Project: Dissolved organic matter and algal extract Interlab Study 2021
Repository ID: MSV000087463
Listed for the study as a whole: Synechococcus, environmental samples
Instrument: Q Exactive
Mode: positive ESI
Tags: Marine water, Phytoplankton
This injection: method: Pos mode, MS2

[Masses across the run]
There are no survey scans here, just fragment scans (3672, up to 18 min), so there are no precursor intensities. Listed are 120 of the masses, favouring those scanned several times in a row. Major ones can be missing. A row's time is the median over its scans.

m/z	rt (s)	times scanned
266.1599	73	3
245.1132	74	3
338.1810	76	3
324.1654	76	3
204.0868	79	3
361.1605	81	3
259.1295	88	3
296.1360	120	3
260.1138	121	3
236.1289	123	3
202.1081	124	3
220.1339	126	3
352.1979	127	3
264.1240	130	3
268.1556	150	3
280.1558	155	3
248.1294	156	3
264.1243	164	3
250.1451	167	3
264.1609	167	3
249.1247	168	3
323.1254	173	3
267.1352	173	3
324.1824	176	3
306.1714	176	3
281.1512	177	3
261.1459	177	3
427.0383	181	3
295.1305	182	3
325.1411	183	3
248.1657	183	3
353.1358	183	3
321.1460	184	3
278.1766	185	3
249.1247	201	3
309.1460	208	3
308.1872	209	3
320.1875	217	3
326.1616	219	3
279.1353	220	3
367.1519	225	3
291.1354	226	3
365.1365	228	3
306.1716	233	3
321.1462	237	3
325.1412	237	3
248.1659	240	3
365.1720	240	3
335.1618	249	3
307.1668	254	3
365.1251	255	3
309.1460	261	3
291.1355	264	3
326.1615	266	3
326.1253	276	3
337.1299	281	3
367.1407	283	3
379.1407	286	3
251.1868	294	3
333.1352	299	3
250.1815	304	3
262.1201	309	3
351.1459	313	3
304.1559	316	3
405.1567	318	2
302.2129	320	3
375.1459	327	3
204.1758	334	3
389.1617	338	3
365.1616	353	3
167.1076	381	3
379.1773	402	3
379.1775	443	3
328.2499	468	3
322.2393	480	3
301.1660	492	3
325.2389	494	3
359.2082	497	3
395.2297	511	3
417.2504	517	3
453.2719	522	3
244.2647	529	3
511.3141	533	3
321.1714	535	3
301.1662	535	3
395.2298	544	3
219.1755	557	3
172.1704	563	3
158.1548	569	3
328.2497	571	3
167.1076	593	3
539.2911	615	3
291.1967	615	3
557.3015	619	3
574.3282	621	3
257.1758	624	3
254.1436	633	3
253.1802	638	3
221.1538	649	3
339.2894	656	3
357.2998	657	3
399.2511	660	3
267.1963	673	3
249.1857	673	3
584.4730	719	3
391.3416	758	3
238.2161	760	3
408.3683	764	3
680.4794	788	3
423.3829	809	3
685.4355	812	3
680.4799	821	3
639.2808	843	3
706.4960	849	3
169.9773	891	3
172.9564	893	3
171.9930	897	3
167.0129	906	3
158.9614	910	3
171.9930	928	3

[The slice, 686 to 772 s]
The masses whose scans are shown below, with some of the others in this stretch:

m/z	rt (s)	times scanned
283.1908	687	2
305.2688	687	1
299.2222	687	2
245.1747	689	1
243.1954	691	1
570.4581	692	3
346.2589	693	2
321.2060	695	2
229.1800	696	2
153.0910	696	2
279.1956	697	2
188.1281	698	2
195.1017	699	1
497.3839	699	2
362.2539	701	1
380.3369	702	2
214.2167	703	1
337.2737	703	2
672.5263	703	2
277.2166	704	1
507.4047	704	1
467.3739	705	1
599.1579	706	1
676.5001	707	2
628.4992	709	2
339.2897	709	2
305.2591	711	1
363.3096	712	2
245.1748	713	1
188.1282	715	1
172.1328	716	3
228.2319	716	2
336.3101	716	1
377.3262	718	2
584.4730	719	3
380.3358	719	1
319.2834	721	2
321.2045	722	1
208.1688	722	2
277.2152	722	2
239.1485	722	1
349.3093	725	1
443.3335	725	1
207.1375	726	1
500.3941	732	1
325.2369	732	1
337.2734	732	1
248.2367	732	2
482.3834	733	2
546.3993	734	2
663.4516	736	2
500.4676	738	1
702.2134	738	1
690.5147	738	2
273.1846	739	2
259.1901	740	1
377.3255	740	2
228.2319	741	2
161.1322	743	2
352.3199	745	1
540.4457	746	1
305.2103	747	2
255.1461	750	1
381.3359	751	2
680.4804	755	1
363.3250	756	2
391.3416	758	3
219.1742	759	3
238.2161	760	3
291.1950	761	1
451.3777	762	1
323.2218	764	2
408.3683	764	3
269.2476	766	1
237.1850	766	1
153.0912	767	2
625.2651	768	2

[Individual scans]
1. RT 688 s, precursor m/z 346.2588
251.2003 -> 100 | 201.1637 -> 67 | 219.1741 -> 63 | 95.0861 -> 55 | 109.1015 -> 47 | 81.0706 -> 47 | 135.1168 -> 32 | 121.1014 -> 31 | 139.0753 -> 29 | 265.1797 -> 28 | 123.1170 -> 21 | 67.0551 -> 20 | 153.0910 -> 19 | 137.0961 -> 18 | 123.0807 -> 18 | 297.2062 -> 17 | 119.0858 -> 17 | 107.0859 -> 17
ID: Likely formula C18H32O5 ([M+NH4]+, ion C18H36NO5+).
Assigned peaks: m/z 297.2062 C17H29O4+; m/z 265.1797 C16H25O3+; m/z 153.0910 C9H13O2+; m/z 139.0753 C8H11O2+; m/z 137.0961 C9H13O+; m/z 135.1168 C10H15+; m/z 123.1170 C9H15+; m/z 119.0858 C9H11+; m/z 109.1015 C8H13+; m/z 107.0859 C8H11+; m/z 95.0861 C7H11+; m/z 81.0706 C6H9+; m/z 67.0551 C5H7+

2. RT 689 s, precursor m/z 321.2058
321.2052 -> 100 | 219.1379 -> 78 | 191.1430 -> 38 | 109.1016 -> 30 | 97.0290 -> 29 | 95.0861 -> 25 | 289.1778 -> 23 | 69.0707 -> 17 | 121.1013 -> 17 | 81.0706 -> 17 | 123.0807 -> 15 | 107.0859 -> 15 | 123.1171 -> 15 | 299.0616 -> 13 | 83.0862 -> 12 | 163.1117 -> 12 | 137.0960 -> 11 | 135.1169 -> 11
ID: Formula candidates: C17H30NaO4+ 0.09. Small ions: 135.1169 C10H15+, 123.1171 C9H15+, 109.1016 C8H13+, 107.0859 C8H11+, 95.0861 C7H11+, 83.0862 C6H11+, 81.0706 C6H9+, 69.0707 C5H9+.

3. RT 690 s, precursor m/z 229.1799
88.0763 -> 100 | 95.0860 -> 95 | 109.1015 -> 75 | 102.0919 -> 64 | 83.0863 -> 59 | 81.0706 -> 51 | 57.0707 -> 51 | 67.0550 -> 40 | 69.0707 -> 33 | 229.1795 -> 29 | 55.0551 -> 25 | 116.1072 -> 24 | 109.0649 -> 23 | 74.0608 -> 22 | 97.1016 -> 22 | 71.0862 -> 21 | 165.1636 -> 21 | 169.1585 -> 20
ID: Likely formula C13H24O3 ([M+H]+, ion C13H25O3+).
Assigned peaks: m/z 229.1795 C13H25O3+ precursor; m/z 109.1015 C8H13+; m/z 109.0649 C7H9O+; m/z 97.1016 C7H13+; m/z 95.0860 C7H11+; m/z 83.0863 C6H11+; m/z 81.0706 C6H9+; m/z 71.0862 C5H11+; m/z 69.0707 C5H9+; m/z 67.0550 C5H7+; m/z 57.0707 C4H9+; m/z 55.0551 C4H7+

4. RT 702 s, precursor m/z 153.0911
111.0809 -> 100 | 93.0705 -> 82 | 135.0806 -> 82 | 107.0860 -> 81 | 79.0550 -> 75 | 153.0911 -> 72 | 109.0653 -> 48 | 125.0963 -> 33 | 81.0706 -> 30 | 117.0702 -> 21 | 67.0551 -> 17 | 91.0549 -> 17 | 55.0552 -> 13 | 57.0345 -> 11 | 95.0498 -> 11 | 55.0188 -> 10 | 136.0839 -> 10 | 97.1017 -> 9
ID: Ion formula C9H13O2+; adduct and structure open.
Assigned peaks: m/z 153.0911 C9H13O2+ precursor; m/z 125.0963 C8H13O+ (loss of CO); m/z 117.0702 C9H9+ (loss of 2 H2O); m/z 111.0809 C7H11O+ (loss of C2H2O); m/z 109.0653 C7H9O+ (loss of C2H4O); m/z 107.0860 C8H11+ (loss of CH2O2); m/z 97.1017 C7H13+ (loss of C2O2); m/z 95.0498 C6H7O+ (loss of C3H6O); m/z 93.0705 C7H9+ (loss of C2H4O2); m/z 91.0549 C7H7+ (loss of C2H6O2); m/z 81.0706 C6H9+ (loss of C3H4O2); m/z 79.0550 C6H7+ (loss of C3H6O2); m/z 67.0551 C5H7+ (loss of C4H6O2); m/z 57.0345 C3H5O+ (loss of C6H8O); m/z 55.0552 C4H7+ (loss of C5H6O2); m/z 55.0188 C3H3O+ (loss of C6H10O)

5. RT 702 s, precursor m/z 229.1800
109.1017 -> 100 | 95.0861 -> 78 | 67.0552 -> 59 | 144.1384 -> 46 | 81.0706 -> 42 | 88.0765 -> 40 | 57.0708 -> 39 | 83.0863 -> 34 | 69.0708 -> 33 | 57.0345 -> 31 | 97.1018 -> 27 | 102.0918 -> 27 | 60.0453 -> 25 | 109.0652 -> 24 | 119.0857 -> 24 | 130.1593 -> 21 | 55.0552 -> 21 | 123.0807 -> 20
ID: Ion formula C13H25O3+; adduct and structure open.
Assigned peaks: m/z 119.0857 C9H11+; m/z 109.1017 C8H13+; m/z 109.0652 C7H9O+; m/z 97.1018 C7H13+; m/z 95.0861 C7H11+; m/z 83.0863 C6H11+; m/z 81.0706 C6H9+; m/z 69.0708 C5H9+; m/z 67.0552 C5H7+; m/z 57.0708 C4H9+; m/z 57.0345 C3H5O+; m/z 55.0552 C4H7+

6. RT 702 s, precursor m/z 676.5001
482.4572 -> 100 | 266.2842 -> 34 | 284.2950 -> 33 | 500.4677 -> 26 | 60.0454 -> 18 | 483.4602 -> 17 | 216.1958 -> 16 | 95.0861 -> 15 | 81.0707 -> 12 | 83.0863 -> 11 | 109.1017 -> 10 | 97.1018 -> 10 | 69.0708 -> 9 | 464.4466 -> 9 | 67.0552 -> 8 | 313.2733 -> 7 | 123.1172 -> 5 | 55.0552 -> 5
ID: Likely formula C36H69NO10 ([M+H]+, ion C36H70NO10+).
Possible structures for C36H69NO10 [M+H]+ (probability): CCCCCCCCCCCCCCCC(O)C(COC1OC(C(=O)O)C(O)C(O)C1O)NC(=O)C(O)CCCCCCCCCC (in silico) (0.19); not listed (0.81)
Assigned peaks: m/z 500.4677 C30H62NO4+; m/z 482.4572 C30H60NO3+; m/z 464.4466 C30H58NO2+; m/z 284.2950 C18H38NO+; m/z 266.2842 C18H36N+; m/z 216.1958 C12H26NO2+; m/z 123.1172 C9H15+; m/z 109.1017 C8H13+; m/z 97.1018 C7H13+; m/z 95.0861 C7H11+; m/z 83.0863 C6H11+; m/z 81.0707 C6H9+; m/z 69.0708 C5H9+; m/z 67.0552 C5H7+; m/z 60.0454 C2H6NO+; m/z 55.0552 C4H7+

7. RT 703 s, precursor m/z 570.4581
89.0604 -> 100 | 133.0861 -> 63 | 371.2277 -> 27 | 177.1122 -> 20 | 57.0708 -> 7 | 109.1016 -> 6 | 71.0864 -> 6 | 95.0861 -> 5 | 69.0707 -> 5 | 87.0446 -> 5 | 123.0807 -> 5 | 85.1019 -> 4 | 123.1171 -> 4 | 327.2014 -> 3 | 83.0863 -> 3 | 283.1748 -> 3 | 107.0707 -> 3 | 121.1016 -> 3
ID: Likely formula C29H60O9 ([M+NH4]+, ion C29H64NO9+). Class: Organooxygen compounds.
Possible structures for C29H60O9 [M+NH4]+ (probability): CCCCCCCCCCCC(C)OCCOCCOCCOCCOCCOCCOCCOCCO (0.26); CCCCCCCCCCCCCOCCOCCOCCOCCOCCOCCOCCOCCO (0.14); CCCCCCCCCCC(CC)OCCOCCOCCOCCOCCOCCOCCOCCO (in silico) (0.04); CCCCCCC(CCCCCC)OCCOCCOCCOCCOCCOCCOCCOCCO (in silico) (0.03); not listed (0.53)
Assigned peaks: m/z 371.2277 C16H35O9+; m/z 177.1122 C8H17O4+; m/z 109.1016 C8H13+; m/z 95.0861 C7H11+; m/z 89.0604 C4H9O2+; m/z 87.0446 C4H7O2+; m/z 71.0864 C5H11+; m/z 69.0707 C5H9+; m/z 57.0708 C4H9+

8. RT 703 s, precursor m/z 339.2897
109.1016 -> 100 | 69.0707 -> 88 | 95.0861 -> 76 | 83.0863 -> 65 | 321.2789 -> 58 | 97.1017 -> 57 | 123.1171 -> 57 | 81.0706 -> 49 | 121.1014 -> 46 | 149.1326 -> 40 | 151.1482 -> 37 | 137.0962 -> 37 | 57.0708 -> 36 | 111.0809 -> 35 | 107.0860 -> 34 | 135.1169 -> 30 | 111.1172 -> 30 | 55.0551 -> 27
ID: Ion formula C21H39O3+; adduct and structure open.
Assigned peaks: m/z 321.2789 C21H37O2+ (loss of H2O); m/z 151.1482 C11H19+; m/z 149.1326 C11H17+; m/z 137.0962 C9H13O+; m/z 135.1169 C10H15+; m/z 123.1171 C9H15+; m/z 111.1172 C8H15+; m/z 111.0809 C7H11O+; m/z 109.1016 C8H13+; m/z 107.0860 C8H11+; m/z 97.1017 C7H13+; m/z 95.0861 C7H11+; m/z 83.0863 C6H11+; m/z 81.0706 C6H9+; m/z 69.0707 C5H9+; m/z 57.0708 C4H9+; m/z 55.0551 C4H7+

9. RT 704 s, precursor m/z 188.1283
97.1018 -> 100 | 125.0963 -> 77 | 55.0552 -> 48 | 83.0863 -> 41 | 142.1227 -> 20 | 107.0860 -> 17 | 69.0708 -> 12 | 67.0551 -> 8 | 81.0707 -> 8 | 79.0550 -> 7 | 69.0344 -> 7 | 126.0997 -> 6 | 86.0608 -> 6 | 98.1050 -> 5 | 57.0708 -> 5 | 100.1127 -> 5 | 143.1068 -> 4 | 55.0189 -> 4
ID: Level 3: related to the [M+H]+ ion of Azelaic acid, O=C(O)CCCCCCCC(=O)O, with +HN -O (-0.9840 Da). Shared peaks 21, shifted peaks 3. Formula C9H17NO3, [M+H]+. Likely change: O replaced by NH (such as acid to amide). The scaffold is a hypothesis.
Assigned peaks: m/z 143.1068 C8H15O2+ (loss of CH3NO); m/z 142.1227 C8H16NO+ (loss of CH2O2); m/z 125.0963 C8H13O+ (loss of CH5NO2); m/z 107.0860 C8H11+; m/z 100.1127 C6H14N+ (loss of C3H4O3); m/z 97.1018 C7H13+ (loss of C2H5NO3); m/z 86.0608 C4H8NO+; m/z 83.0863 C6H11+; m/z 81.0707 C6H9+; m/z 79.0550 C6H7+; m/z 69.0708 C5H9+; m/z 69.0344 C4H5O+; m/z 67.0551 C5H7+; m/z 55.0552 C4H7+; m/z 55.0189 C3H3O+

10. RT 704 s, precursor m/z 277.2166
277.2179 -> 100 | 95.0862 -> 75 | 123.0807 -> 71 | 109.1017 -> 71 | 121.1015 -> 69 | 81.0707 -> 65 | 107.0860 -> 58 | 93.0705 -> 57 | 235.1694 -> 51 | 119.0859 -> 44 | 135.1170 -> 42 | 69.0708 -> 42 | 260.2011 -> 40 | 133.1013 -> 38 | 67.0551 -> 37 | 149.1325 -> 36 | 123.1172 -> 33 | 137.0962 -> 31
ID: Ion formula C18H29O2+; adduct and structure open.
Assigned peaks: m/z 277.2179 C18H29O2+ precursor; m/z 235.1694 C15H23O2+ (loss of C3H6); m/z 149.1325 C11H17+; m/z 137.0962 C9H13O+; m/z 135.1170 C10H15+; m/z 123.1172 C9H15+; m/z 119.0859 C9H11+; m/z 109.1017 C8H13+; m/z 107.0860 C8H11+; m/z 95.0862 C7H11+; m/z 93.0705 C7H9+; m/z 81.0707 C6H9+; m/z 69.0708 C5H9+; m/z 67.0551 C5H7+

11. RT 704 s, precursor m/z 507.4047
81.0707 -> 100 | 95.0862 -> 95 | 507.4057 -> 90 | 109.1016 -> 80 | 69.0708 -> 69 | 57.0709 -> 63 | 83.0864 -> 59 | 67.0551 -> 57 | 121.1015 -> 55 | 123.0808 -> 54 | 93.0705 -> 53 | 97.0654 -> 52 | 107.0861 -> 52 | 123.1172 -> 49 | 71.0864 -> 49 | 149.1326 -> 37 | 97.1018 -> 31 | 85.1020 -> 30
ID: Ion formula probably C31H55O5+.
Assigned peaks: m/z 507.4057 C31H55O5+ precursor; m/z 149.1326 C11H17+; m/z 123.1172 C9H15+; m/z 109.1016 C8H13+; m/z 107.0861 C8H11+; m/z 97.1018 C7H13+; m/z 97.0654 C6H9O+; m/z 95.0862 C7H11+; m/z 93.0705 C7H9+; m/z 85.1020 C6H13+; m/z 83.0864 C6H11+; m/z 81.0707 C6H9+; m/z 71.0864 C5H11+; m/z 69.0708 C5H9+; m/z 67.0551 C5H7+; m/z 57.0709 C4H9+

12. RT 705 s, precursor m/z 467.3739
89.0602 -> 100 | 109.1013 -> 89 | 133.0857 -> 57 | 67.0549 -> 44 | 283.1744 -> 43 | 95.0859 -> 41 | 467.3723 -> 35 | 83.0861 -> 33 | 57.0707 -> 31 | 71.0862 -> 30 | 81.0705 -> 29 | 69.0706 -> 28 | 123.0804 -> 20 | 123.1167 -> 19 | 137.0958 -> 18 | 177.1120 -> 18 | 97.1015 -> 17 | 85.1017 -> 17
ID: Small ions: 123.1167 C9H15+, 109.1013 C8H13+, 97.1015 C7H13+, 95.0859 C7H11+, 89.0602 C4H9O2+, 85.1017 C6H13+, 83.0861 C6H11+, 81.0705 C6H9+, 71.0862 C5H11+, 69.0706 C5H9+, 67.0549 C5H7+, 57.0707 C4H9+. Often a marker: 89.0602 (polyethylene glycol unit); isomers are possible.

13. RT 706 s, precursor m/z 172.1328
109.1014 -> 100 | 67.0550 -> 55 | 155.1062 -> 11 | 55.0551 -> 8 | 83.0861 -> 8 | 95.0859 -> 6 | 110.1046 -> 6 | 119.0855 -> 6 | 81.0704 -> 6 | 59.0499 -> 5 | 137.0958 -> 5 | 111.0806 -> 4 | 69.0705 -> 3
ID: Ion formula C9H18NO2+; adduct and structure open.
Assigned peaks: m/z 119.0855 C9H11+ (loss of 2 H2O + NH3); m/z 109.1014 C8H13+ (loss of CH5NO2); m/z 95.0859 C7H11+ (loss of C2H7NO2); m/z 83.0861 C6H11+ (loss of C3H7NO2); m/z 81.0704 C6H9+ (loss of C3H9NO2); m/z 67.0550 C5H7+; m/z 59.0499 C3H7O+; m/z 55.0551 C4H7+

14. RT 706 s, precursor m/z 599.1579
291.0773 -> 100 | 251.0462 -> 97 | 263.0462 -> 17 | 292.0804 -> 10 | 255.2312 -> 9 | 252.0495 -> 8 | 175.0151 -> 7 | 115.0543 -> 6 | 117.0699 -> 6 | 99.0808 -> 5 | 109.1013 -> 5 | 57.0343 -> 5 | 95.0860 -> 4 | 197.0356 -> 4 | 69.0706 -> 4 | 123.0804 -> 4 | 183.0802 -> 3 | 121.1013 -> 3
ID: Ion formula probably C30H33O9P2+. A better scan would help confirm this.
Possible structures for C30H32O9P2 [M+H]+ (probability): CC(COP(=O)(Oc1ccccc1)Oc1ccccc1)OC(C)COP(=O)(Oc1ccccc1)Oc1ccccc1 (0.07); O=P(OCCCOCCCOP(=O)(Oc1ccccc1)Oc1ccccc1)(Oc1ccccc1)Oc1ccccc1 (in silico) (0.04); CC(COCC(C)OP(=O)(Oc1ccccc1)Oc1ccccc1)OP(=O)(Oc1ccccc1)Oc1ccccc1 (in silico) (0.03); not listed (0.86)
Assigned peaks: m/z 291.0773 C8H21O7P2+; m/z 263.0462 C6H17O7P2+; m/z 251.0462 C5H17O7P2+; m/z 117.0699 C9H9+; m/z 115.0543 C9H7+; m/z 109.1013 C8H13+; m/z 99.0808 C6H11O+; m/z 95.0860 C7H11+; m/z 57.0343 C3H5O+

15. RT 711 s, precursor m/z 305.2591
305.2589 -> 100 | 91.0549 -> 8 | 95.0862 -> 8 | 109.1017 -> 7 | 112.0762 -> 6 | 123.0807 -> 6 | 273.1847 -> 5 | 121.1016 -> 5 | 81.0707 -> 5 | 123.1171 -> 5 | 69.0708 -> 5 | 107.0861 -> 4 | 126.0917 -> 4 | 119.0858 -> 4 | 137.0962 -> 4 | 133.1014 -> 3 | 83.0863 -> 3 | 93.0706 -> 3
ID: Formula candidates: C19H33N2O+ 0.30. Small ions: 123.1171 C9H15+, 119.0858 C9H11+, 109.1017 C8H13+, 107.0861 C8H11+, 95.0862 C7H11+, 93.0706 C7H9+, 91.0549 C7H7+, 83.0863 C6H11+, 81.0707 C6H9+, 69.0708 C5H9+. Often a marker: 91.0549 (benzyl or tropylium); isomers are possible.

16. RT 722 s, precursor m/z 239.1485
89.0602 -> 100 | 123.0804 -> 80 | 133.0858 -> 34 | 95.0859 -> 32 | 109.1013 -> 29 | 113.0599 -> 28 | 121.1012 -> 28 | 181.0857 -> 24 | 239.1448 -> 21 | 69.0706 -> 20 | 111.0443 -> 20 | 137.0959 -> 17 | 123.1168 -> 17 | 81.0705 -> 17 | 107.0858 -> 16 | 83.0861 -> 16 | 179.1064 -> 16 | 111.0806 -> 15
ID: [M+H]+ of C10H22O6; best candidate, uncertain: pentaethylene glycol, OCCOCCOCCOCCOCCO.
Possible structures for C10H22O6 [M+H]+ (probability): pentaethylene glycol, OCCOCCOCCOCCOCCO (0.55); not listed (0.45)
Assigned peaks: m/z 123.1168 C9H15+; m/z 113.0599 C6H9O2+; m/z 111.0806 C7H11O+; m/z 111.0443 C6H7O2+; m/z 109.1013 C8H13+; m/z 107.0858 C8H11+; m/z 95.0859 C7H11+; m/z 89.0602 C4H9O2+; m/z 83.0861 C6H11+; m/z 81.0705 C6H9+; m/z 69.0706 C5H9+

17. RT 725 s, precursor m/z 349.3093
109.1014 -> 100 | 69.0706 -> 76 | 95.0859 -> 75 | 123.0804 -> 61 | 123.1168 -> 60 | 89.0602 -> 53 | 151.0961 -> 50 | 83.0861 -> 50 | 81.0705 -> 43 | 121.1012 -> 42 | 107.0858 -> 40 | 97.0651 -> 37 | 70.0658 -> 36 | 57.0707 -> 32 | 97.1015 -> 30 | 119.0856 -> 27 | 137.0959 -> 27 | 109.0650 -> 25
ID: Small ions: 123.1168 C9H15+, 119.0856 C9H11+, 109.1014 C8H13+, 107.0858 C8H11+, 97.1015 C7H13+, 95.0859 C7H11+, 89.0602 C4H9O2+, 83.0861 C6H11+, 81.0705 C6H9+, 70.0658 C4H8N+, 69.0706 C5H9+, 57.0707 C4H9+. Often a marker: 89.0602 (polyethylene glycol unit), 70.0658 (proline immonium); isomers are possible.

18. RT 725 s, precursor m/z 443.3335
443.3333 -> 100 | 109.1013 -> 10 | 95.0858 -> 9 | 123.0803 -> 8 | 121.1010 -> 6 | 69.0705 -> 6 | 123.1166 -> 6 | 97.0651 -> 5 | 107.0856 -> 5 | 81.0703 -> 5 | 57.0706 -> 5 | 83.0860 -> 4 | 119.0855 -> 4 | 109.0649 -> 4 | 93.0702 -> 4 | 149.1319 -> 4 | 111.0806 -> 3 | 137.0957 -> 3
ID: Small ions: 119.0855 C9H11+, 109.1013 C8H13+, 107.0856 C8H11+, 95.0858 C7H11+, 93.0702 C7H9+, 83.0860 C6H11+, 81.0703 C6H9+, 69.0705 C5H9+, 57.0706 C4H9+.

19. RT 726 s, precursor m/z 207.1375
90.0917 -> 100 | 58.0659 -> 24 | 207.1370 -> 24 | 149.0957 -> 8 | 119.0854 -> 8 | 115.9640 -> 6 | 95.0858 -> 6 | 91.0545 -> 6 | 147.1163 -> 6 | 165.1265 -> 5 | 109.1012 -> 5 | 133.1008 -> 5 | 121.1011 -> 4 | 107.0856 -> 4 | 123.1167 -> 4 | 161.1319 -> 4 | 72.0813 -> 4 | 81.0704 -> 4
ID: Ion formula C13H19O2+; adduct and structure open. Possibly formed in the source. Some main peaks are unassigned, so the spectrum may be mixed.

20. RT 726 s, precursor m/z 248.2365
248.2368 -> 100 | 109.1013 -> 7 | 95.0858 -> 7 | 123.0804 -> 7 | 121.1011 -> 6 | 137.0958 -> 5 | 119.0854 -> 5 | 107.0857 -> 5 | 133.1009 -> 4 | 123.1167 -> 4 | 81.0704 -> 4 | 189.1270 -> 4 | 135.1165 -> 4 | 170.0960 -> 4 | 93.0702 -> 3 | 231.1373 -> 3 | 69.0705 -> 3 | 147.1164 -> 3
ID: Small ions: 123.1167 C9H15+, 119.0854 C9H11+, 109.1013 C8H13+, 107.0857 C8H11+, 95.0858 C7H11+, 93.0702 C7H9+, 81.0704 C6H9+, 69.0705 C5H9+.

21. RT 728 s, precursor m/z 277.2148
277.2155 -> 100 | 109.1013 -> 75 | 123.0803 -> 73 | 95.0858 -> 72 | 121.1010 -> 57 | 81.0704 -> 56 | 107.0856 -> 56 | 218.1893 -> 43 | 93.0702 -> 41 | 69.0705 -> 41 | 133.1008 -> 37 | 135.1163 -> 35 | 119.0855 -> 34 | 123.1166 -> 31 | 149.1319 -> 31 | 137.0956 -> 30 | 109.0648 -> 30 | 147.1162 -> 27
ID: Formula candidates: C16H30NaO2+ 0.10. Small ions: 119.0855 C9H11+, 109.1013 C8H13+, 107.0856 C8H11+, 95.0858 C7H11+, 93.0702 C7H9+, 81.0704 C6H9+, 69.0705 C5H9+.

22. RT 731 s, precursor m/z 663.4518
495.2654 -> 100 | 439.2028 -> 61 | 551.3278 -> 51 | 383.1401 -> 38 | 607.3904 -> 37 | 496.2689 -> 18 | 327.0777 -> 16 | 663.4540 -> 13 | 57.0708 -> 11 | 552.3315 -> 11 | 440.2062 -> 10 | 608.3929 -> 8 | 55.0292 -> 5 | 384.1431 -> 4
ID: Precursor loses C4H8 to 607.3904. Small ions: 57.0708 C4H9+, 55.0292 C2H3N2+.

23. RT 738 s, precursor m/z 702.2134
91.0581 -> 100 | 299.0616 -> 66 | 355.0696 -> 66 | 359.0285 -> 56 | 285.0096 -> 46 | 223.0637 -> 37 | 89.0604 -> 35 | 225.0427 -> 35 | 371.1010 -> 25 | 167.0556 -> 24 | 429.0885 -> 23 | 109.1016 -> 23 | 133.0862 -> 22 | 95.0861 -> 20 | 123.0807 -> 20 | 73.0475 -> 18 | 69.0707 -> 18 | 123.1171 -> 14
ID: Reads as siloxane background ion.

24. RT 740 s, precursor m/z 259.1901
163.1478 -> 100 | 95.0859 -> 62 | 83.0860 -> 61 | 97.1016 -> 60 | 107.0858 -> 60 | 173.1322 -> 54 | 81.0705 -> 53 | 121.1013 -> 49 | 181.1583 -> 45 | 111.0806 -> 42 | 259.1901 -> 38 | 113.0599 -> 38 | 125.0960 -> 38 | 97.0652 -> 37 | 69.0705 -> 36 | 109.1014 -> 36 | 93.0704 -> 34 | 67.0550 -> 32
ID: Likely formula C14H26O4 ([M+H]+, ion C14H27O4+).
Possible structures for C14H26O4 [M+H]+ (probability): 12-acetyloxydodecanoic acid, CC(=O)OCCCCCCCCCCCC(=O)O (0.20); not listed (0.80)
Assigned peaks: m/z 259.1901 C14H27O4+ precursor; m/z 125.0960 C8H13O+; m/z 113.0599 C6H9O2+; m/z 111.0806 C7H11O+; m/z 109.1014 C8H13+; m/z 107.0858 C8H11+; m/z 97.1016 C7H13+; m/z 97.0652 C6H9O+; m/z 95.0859 C7H11+; m/z 93.0704 C7H9+; m/z 83.0860 C6H11+; m/z 81.0705 C6H9+; m/z 69.0705 C5H9+; m/z 67.0550 C5H7+

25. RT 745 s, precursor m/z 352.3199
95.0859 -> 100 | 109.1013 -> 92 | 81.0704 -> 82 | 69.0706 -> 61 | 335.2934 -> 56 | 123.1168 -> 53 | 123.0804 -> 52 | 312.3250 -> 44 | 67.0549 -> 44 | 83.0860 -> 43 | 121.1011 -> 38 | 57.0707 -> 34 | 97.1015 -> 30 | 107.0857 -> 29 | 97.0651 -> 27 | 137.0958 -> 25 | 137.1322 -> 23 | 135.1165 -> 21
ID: Formula candidates: C20H43NNaO2+ 0.11. Precursor loses NH3 to 335.2934. Small ions: 123.1168 C9H15+, 109.1013 C8H13+, 107.0857 C8H11+, 97.1015 C7H13+, 95.0859 C7H11+, 83.0860 C6H11+, 81.0704 C6H9+, 69.0706 C5H9+, 67.0549 C5H7+, 57.0707 C4H9+.

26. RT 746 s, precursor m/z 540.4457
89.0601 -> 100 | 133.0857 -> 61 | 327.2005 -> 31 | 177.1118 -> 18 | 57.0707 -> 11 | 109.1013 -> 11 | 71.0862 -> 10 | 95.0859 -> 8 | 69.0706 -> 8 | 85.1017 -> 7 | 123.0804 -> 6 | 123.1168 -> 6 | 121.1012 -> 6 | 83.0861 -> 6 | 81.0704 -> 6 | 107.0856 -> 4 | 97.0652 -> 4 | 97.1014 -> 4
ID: Ion formula probably C28H62NO8+. A better scan would help confirm this.
Possible structures for C28H58O8 [M+NH4]+ (probability): CCCCCCCCCCCCCCOCCOCCOCCOCCOCCOCCOCCO (0.32); not listed (0.68)
Assigned peaks: m/z 123.1168 C9H15+; m/z 109.1013 C8H13+; m/z 107.0856 C8H11+; m/z 97.0652 C6H9O+; m/z 95.0859 C7H11+; m/z 85.1017 C6H13+; m/z 83.0861 C6H11+; m/z 81.0704 C6H9+; m/z 71.0862 C5H11+; m/z 69.0706 C5H9+; m/z 57.0707 C4H9+

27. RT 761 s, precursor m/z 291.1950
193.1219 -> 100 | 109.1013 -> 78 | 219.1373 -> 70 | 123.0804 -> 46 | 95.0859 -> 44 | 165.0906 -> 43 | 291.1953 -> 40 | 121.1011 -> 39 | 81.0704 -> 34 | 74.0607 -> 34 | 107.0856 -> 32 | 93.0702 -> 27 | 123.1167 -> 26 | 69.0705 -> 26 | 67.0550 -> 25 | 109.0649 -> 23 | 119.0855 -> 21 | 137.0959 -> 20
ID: Ion formula C18H27O3+; adduct and structure open.
Assigned peaks: m/z 291.1953 C18H27O3+ precursor; m/z 123.1167 C9H15+; m/z 119.0855 C9H11+; m/z 109.1013 C8H13+; m/z 109.0649 C7H9O+; m/z 107.0856 C8H11+; m/z 95.0859 C7H11+; m/z 93.0702 C7H9+; m/z 81.0704 C6H9+; m/z 69.0705 C5H9+; m/z 67.0550 C5H7+

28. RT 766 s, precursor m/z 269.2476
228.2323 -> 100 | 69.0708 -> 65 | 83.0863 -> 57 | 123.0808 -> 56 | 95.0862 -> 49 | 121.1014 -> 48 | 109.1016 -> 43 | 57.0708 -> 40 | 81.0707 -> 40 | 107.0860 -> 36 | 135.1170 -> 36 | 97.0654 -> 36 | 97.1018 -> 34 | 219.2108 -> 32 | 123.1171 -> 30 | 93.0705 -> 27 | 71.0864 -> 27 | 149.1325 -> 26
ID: Likely formula C17H32O2 ([M+H]+, ion C17H33O2+).
Assigned peaks: m/z 219.2108 C16H27+; m/z 135.1170 C10H15+; m/z 123.1171 C9H15+; m/z 109.1016 C8H13+; m/z 107.0860 C8H11+; m/z 97.1018 C7H13+; m/z 97.0654 C6H9O+; m/z 95.0862 C7H11+; m/z 93.0705 C7H9+; m/z 83.0863 C6H11+; m/z 81.0707 C6H9+; m/z 71.0864 C5H11+; m/z 69.0708 C5H9+; m/z 57.0708 C4H9+

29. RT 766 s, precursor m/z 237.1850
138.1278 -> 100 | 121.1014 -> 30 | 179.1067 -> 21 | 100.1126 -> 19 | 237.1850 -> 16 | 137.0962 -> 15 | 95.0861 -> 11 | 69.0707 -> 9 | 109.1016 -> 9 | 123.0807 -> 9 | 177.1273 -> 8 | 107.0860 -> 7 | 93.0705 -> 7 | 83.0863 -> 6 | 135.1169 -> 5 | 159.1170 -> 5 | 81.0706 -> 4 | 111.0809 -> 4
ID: Likely formula C15H24O2 ([M+H]+, ion C15H25O2+). Some main peaks are unassigned, so the spectrum may be mixed.

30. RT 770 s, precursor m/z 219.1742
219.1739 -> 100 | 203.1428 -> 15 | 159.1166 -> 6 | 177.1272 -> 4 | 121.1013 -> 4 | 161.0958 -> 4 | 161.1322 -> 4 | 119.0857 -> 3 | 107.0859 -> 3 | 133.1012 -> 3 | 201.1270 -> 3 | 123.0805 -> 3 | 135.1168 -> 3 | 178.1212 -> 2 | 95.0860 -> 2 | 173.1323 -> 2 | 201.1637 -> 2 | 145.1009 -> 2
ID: Precursor loses H2O to 201.1637, C3H6 to 177.1272, C2H6O to 173.1323. Small ions: 135.1168 C10H15+, 119.0857 C9H11+, 107.0859 C8H11+, 95.0860 C7H11+.

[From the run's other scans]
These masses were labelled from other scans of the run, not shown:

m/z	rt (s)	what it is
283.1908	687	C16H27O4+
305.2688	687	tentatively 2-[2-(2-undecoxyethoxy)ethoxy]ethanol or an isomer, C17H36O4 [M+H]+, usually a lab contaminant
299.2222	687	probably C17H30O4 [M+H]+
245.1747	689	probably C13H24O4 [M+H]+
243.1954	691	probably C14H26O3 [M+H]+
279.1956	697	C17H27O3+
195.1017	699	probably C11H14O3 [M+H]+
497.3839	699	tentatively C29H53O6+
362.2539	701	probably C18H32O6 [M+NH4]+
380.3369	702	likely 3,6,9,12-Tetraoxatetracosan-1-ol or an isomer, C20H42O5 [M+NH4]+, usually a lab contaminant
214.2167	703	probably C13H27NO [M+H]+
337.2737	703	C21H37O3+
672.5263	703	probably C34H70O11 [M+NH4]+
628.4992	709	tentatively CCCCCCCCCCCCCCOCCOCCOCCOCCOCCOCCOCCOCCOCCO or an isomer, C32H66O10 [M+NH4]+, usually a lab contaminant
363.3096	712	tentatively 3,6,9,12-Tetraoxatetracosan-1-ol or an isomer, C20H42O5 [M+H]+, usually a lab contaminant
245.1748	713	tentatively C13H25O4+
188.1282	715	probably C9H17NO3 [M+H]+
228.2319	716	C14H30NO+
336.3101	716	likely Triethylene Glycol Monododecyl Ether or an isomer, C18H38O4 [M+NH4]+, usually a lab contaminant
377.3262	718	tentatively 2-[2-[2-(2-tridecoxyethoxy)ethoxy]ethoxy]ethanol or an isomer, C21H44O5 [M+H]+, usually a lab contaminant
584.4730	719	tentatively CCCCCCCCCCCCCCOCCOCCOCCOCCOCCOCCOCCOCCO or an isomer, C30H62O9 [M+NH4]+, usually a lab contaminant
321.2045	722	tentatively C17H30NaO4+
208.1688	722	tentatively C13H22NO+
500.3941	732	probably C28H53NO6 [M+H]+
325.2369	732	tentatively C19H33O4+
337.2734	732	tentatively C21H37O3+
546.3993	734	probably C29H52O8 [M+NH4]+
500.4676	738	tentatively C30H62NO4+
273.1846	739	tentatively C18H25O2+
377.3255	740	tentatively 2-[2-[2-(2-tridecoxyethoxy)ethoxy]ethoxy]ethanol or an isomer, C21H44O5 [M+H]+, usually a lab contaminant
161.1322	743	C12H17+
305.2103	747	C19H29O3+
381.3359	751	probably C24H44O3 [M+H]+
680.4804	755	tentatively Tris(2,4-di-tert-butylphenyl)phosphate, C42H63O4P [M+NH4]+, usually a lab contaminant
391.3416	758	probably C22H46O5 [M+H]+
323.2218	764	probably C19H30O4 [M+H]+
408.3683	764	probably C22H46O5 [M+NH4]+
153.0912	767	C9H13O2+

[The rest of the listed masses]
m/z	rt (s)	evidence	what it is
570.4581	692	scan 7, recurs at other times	probably C29H60O9 [M+NH4]+ (perhaps background, or a peak's tail)
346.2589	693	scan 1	probably C18H32O5 [M+NH4]+
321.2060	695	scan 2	unassigned
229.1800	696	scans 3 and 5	probably C13H24O3 [M+H]+
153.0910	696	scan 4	C9H13O2+
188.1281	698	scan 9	probably C9H17NO3 [M+H]+
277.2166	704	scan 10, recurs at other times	C18H29O2+ (perhaps background, or a peak's tail)
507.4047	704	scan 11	tentatively C31H55O5+
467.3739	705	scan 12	unassigned
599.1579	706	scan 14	tentatively C30H33O9P2+
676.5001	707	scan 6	probably C36H69NO10 [M+H]+
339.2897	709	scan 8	C21H39O3+
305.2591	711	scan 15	unassigned
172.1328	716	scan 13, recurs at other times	C9H18NO2+ (perhaps background, or a peak's tail)
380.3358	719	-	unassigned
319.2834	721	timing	probably [M+H]+ of the molecule that gives 336.3101 (likely Triethylene Glycol Monododecyl Ether or an isomer), usually a lab contaminant
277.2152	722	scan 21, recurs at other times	unassigned (perhaps background, or a peak's tail)
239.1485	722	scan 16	tentatively pentaethylene glycol, C10H22O6 [M+H]+, usually a lab contaminant
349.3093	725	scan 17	unassigned
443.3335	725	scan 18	unassigned
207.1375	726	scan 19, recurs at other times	probably C13H19O2+ (the spectrum may be mixed) (perhaps background, or a peak's tail)
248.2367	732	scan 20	unassigned
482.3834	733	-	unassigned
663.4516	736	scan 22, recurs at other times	unassigned (perhaps background, or a peak's tail)
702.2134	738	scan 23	probably a siloxane background ion
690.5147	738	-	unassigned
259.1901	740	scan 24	probably C14H26O4 [M+H]+
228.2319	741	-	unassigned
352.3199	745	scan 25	unassigned
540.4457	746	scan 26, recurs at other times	tentatively C28H62NO8+ (perhaps background, or a peak's tail)
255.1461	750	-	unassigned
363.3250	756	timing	probably [M+H-H2O]+ of the molecule that gives 381.3359 (C24H44O3)
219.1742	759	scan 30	unassigned
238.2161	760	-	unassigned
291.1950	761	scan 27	C18H27O3+
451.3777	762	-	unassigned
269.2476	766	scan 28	probably C17H32O2 [M+H]+
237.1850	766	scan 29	probably C15H24O2 [M+H]+ (the spectrum may be mixed)
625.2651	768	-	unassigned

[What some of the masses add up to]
- At 716 s, 2 masses probably come from one molecule, likely Triethylene Glycol Monododecyl Ether or an isomer (C18H38O4), usually a lab contaminant: 336.3101 [M+NH4]+ and 319.2834 [M+H]+.
- At 751 s, 2 masses probably come from one molecule, C24H44O3: 381.3359 [M+H]+ and 363.3250 [M+H-H2O]+.